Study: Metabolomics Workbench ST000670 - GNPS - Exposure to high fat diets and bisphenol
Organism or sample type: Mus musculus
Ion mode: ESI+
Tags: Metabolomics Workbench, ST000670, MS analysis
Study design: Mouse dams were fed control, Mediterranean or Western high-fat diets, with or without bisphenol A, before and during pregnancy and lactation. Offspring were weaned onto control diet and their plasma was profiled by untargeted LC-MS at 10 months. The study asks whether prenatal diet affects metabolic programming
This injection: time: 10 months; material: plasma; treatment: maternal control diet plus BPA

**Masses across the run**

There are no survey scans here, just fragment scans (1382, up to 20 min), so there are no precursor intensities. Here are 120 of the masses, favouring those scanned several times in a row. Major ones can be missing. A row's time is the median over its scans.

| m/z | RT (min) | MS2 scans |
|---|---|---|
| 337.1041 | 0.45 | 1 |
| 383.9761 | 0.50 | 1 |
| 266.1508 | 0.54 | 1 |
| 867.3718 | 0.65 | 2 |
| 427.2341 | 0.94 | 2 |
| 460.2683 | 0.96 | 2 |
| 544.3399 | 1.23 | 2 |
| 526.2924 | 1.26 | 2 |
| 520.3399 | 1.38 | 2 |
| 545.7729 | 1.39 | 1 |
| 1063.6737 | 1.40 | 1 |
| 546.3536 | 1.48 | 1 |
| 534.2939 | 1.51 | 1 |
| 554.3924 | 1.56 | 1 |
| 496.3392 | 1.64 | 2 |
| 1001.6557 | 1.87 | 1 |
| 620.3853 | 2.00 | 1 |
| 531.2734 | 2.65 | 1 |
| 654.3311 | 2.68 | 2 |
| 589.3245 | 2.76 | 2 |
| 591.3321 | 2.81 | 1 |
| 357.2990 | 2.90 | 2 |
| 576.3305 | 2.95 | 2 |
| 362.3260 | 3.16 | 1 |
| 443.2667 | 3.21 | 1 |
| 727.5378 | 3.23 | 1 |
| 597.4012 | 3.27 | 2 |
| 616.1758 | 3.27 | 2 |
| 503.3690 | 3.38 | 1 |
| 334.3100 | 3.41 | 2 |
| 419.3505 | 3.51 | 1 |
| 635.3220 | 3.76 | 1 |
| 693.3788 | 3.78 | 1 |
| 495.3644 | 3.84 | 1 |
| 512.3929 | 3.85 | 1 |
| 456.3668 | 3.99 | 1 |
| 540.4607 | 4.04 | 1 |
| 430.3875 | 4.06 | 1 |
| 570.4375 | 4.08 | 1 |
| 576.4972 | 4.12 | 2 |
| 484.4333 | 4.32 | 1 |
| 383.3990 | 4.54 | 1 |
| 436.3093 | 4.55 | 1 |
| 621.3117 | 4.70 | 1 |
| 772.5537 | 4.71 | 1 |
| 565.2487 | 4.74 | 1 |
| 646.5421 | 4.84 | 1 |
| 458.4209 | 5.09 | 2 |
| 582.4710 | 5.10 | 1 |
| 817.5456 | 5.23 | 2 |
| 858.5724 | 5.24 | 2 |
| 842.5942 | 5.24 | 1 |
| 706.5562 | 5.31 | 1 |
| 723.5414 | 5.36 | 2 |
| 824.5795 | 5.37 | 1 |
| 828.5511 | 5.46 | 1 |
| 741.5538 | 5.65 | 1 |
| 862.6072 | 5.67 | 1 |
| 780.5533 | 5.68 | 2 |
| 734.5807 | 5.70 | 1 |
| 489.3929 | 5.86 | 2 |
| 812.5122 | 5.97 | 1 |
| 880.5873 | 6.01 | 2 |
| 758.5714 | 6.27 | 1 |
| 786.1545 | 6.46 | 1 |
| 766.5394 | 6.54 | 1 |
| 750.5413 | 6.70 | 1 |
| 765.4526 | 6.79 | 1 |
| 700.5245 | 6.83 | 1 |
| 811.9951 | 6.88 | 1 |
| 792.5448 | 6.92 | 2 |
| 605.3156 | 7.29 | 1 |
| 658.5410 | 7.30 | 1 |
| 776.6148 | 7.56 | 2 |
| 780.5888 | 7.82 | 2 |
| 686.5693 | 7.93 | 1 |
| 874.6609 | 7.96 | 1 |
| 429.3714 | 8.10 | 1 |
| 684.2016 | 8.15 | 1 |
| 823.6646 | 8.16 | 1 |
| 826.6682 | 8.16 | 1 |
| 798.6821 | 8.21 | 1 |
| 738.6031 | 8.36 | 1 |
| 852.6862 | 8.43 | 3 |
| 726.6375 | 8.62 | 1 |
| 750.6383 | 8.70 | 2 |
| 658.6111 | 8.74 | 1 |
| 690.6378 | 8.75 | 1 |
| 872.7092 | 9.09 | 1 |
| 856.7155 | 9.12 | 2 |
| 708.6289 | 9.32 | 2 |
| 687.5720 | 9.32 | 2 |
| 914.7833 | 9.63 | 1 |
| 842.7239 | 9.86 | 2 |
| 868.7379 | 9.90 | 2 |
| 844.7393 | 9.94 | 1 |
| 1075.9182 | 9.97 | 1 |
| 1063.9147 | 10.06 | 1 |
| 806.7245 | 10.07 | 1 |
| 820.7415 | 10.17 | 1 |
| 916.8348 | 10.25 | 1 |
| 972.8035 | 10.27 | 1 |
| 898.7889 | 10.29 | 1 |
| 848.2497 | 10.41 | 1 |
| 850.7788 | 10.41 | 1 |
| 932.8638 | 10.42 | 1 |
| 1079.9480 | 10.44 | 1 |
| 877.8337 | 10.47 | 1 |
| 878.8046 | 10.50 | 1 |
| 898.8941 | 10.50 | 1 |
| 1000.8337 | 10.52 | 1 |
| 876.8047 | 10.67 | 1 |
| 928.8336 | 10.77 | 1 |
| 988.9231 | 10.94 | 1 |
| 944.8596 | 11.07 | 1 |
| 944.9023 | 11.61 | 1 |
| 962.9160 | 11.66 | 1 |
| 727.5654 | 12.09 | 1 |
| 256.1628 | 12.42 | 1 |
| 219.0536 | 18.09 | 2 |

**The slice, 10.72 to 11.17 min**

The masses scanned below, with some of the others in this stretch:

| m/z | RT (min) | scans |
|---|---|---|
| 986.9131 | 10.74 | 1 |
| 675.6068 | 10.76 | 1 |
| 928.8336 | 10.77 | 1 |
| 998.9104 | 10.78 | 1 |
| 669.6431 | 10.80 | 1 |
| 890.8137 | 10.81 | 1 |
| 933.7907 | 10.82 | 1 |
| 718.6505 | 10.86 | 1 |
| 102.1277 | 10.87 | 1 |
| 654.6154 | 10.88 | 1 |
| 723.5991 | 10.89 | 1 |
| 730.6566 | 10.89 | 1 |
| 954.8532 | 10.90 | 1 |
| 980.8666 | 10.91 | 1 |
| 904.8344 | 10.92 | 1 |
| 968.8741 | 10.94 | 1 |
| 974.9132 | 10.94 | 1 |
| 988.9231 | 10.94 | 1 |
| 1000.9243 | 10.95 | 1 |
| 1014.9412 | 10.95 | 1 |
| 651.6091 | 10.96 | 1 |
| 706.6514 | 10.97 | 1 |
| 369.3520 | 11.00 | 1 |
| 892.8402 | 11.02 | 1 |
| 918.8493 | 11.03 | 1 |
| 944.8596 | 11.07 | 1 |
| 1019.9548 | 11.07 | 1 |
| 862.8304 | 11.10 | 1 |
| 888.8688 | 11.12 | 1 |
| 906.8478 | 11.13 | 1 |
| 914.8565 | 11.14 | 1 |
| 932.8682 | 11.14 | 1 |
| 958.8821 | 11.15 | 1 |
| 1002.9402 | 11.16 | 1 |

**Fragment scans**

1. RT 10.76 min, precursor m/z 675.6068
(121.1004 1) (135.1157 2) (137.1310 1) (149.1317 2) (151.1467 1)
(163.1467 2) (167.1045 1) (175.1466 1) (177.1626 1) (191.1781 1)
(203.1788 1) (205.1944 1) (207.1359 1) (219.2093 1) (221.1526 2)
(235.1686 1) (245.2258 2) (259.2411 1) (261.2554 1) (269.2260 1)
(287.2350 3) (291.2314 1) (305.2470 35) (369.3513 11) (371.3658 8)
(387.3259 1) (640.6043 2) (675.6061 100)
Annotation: Best ion formula, uncertain: C47H79O2+.

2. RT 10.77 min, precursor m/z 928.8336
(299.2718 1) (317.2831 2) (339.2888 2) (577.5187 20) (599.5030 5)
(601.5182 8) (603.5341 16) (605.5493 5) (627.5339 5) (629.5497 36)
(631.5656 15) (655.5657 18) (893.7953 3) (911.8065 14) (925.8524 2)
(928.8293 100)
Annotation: Level 3: TG 56:4 | C59H106O6 | [M+NH4]+. Only the total of carbons and double bonds is known.

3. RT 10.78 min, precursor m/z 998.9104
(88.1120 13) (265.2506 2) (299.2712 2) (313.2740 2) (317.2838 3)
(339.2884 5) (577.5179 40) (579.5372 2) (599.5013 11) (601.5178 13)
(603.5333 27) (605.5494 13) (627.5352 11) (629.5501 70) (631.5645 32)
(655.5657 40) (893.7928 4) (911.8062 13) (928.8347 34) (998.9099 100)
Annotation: Best ion formula, uncertain: C64H120NO6+.

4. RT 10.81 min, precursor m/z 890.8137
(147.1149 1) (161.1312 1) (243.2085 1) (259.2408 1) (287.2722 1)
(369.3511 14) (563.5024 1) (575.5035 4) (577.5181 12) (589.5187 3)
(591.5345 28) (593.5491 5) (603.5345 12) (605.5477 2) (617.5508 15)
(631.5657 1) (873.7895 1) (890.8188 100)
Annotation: Level 3: TG 53:2 | C56H104O6 | [M+NH4]+.

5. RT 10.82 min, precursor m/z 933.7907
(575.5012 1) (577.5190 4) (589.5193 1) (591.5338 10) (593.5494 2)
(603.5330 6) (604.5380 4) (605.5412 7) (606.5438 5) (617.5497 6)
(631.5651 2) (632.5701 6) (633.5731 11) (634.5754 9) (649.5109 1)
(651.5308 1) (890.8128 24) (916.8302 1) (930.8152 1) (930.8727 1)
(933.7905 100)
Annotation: Appears at about the same time as scan 2, and together they fit one molecule, C59H106O6, as [M+NH4]+ there and [M+Na]+ here. The ion is then C59H106NaO6+.

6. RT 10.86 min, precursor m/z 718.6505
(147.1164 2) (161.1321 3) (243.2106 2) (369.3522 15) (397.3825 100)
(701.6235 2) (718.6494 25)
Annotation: [M+NH4]+ of C49H80O2; a weak lead is SE 29:1/20:4, CCC=CCC=CCC=CCC=CCCCCCCC(=O)OC1CCC2(C)C(=CCC3C2CCC2(C)C(C(C)CCC(CC)C(C)C)CCC32)C1 or something close to it. Likely class: Steroids and steroid derivatives.

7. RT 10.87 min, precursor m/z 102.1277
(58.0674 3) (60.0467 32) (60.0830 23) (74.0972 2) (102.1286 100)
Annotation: Best ion formula, uncertain: C6H16N+. Possibly formed in the source.

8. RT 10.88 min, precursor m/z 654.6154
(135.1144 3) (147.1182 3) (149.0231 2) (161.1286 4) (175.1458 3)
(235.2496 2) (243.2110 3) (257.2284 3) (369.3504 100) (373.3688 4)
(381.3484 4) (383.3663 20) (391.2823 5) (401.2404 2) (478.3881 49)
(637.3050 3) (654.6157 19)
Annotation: Lipid: CE 17:1 (C44H76O2, [M+NH4]+).

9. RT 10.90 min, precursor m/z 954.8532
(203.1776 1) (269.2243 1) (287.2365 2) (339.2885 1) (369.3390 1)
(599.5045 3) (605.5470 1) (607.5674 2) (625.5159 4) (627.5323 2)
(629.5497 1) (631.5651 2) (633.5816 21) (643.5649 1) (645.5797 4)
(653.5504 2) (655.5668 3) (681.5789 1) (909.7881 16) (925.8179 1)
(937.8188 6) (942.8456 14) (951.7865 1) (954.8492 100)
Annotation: Ion formula C61H112NO6+; adduct and structure open. Likely class: Glycerolipids.

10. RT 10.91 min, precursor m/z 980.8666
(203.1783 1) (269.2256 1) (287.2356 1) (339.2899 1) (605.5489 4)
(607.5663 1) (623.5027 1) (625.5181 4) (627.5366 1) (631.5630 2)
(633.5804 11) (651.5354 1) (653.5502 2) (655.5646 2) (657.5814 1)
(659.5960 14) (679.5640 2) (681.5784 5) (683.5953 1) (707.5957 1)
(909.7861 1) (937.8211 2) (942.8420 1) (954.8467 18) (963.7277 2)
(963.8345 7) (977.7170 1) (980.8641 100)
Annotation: Ion formula C63H114NO6+; adduct and structure open.

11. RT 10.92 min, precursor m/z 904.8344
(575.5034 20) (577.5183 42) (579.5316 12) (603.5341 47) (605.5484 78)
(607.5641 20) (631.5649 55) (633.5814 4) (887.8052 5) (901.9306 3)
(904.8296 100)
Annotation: Level 3: TG 54:2 | C57H106O6 | [M+NH4]+. Only the total of carbons and double bonds is known.

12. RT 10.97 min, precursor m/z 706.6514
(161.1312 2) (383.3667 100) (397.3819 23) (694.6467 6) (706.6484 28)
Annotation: Likely formula C48H80O2 ([M+NH4]+, ion C48H84NO2+).
Ranked candidates for C48H80O2 [M+NH4]+: CCCCCC=CCC=CCC=CCC=CCCCC(=O)OC1CCC2(C)C(CCC3C2CCC2(C)C(C(C)CCC(C)C(C)C)CCC32)C1, p=0.19; SE 29:1/19:3, CCC=CCC=CCC=CCCCCCCCCC(=O)OC1CCC2(C)C(=CCC3C2CCC2(C)C(C(C)CCC(CC)C(C)C)CCC32)C1, p=0.16; none of these, p=0.65

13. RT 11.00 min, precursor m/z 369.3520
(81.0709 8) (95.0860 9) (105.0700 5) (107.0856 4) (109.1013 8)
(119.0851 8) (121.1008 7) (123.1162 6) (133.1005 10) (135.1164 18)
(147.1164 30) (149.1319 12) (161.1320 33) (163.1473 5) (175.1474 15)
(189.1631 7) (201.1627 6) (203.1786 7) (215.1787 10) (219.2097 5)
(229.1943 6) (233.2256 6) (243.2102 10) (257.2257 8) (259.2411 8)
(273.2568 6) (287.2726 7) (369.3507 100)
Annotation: Ion formula C27H45+; adduct and structure open. Likely class: Steroids and steroid derivatives. Possibly formed in the source.

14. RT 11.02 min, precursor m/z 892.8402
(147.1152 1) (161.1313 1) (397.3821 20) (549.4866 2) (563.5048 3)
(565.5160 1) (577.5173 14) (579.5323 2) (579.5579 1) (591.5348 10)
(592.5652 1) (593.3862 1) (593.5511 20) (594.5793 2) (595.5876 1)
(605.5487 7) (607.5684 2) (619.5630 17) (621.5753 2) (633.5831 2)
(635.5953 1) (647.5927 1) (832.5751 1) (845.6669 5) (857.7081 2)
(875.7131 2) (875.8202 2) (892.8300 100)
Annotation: Likely formula C56H106O6 ([M+NH4]+, ion C56H110NO6+).

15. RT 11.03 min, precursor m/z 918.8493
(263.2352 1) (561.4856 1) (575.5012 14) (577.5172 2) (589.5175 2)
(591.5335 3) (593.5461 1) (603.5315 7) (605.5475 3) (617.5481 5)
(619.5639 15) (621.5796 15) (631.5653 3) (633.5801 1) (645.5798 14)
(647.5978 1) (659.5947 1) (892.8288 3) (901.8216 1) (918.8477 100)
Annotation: Ion formula C58H112NO6+; adduct and structure open. Likely class: Glycerolipids.

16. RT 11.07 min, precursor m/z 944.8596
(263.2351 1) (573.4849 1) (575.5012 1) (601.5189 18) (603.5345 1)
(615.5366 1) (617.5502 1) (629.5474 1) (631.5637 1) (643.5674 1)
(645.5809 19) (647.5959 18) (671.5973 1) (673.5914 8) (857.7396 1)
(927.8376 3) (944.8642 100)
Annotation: Lipid: TG 57:3 (C60H110O6, [M+NH4]+).

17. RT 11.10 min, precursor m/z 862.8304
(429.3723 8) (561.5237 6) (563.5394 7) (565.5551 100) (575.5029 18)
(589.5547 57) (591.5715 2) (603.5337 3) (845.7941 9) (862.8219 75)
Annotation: C55H104O5, [M+NH4]+: TG O-52:2 or an isomer (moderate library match).

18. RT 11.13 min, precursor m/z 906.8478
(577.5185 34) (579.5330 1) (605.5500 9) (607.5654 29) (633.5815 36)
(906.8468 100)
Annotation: Lipid: TG 54:1 (C57H108O6, [M+NH4]+).

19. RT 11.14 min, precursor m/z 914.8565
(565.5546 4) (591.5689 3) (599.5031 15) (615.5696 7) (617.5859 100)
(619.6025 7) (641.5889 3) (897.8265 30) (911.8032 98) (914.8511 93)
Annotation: Best ion formula, uncertain: C59H112NO5+.

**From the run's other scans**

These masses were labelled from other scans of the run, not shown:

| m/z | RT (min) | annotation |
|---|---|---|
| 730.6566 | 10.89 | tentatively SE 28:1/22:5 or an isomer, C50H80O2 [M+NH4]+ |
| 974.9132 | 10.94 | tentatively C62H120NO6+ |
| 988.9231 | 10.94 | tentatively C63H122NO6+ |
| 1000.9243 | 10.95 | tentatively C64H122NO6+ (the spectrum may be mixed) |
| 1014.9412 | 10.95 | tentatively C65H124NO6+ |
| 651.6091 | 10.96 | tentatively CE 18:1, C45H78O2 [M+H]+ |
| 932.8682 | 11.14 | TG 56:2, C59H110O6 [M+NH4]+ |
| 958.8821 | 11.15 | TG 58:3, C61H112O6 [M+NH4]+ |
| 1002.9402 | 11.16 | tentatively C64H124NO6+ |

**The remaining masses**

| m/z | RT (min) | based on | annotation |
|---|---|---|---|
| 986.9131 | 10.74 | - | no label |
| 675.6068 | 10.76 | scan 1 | tentatively C47H79O2+ |
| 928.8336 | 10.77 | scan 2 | TG 56:4, C59H106O6 [M+NH4]+ |
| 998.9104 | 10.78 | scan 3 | tentatively C64H120NO6+ |
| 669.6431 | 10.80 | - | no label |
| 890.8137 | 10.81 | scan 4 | TG 53:2, C56H104O6 [M+NH4]+ |
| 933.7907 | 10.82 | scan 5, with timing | probably [M+Na]+ of the molecule that gives 928.8336 (TG 56:4) |
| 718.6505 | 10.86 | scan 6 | tentatively SE 29:1/20:4 or an isomer, C49H80O2 [M+NH4]+ |
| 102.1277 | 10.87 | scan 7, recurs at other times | tentatively C6H16N+ (perhaps background, or a peak's tail) |
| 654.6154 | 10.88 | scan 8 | CE 17:1, C44H76O2 [M+NH4]+ |
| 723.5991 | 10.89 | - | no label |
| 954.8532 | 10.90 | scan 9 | C61H112NO6+ |
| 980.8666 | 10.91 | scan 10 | C63H114NO6+ |
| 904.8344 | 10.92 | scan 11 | TG 54:2, C57H106O6 [M+NH4]+ |
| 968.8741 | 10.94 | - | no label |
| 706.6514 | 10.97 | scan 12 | probably C48H80O2 [M+NH4]+ |
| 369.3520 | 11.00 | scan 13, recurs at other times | C27H45+ (perhaps background, or a peak's tail) |
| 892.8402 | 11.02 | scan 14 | probably C56H106O6 [M+NH4]+ |
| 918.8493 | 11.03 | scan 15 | C58H112NO6+ |
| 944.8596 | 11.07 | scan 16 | TG 57:3, C60H110O6 [M+NH4]+ |
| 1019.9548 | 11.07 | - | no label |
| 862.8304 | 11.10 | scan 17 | tentatively TG O-52:2 or an isomer, C55H104O5 [M+NH4]+ |
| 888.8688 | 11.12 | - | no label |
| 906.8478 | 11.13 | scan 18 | TG 54:1, C57H108O6 [M+NH4]+ |
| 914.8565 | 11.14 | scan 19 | tentatively C59H112NO5+ |

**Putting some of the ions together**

- At 10.77 min, 2 masses probably come from one molecule, TG 56:4 (C59H106O6): 928.8336 [M+NH4]+ and 933.7907 [M+Na]+.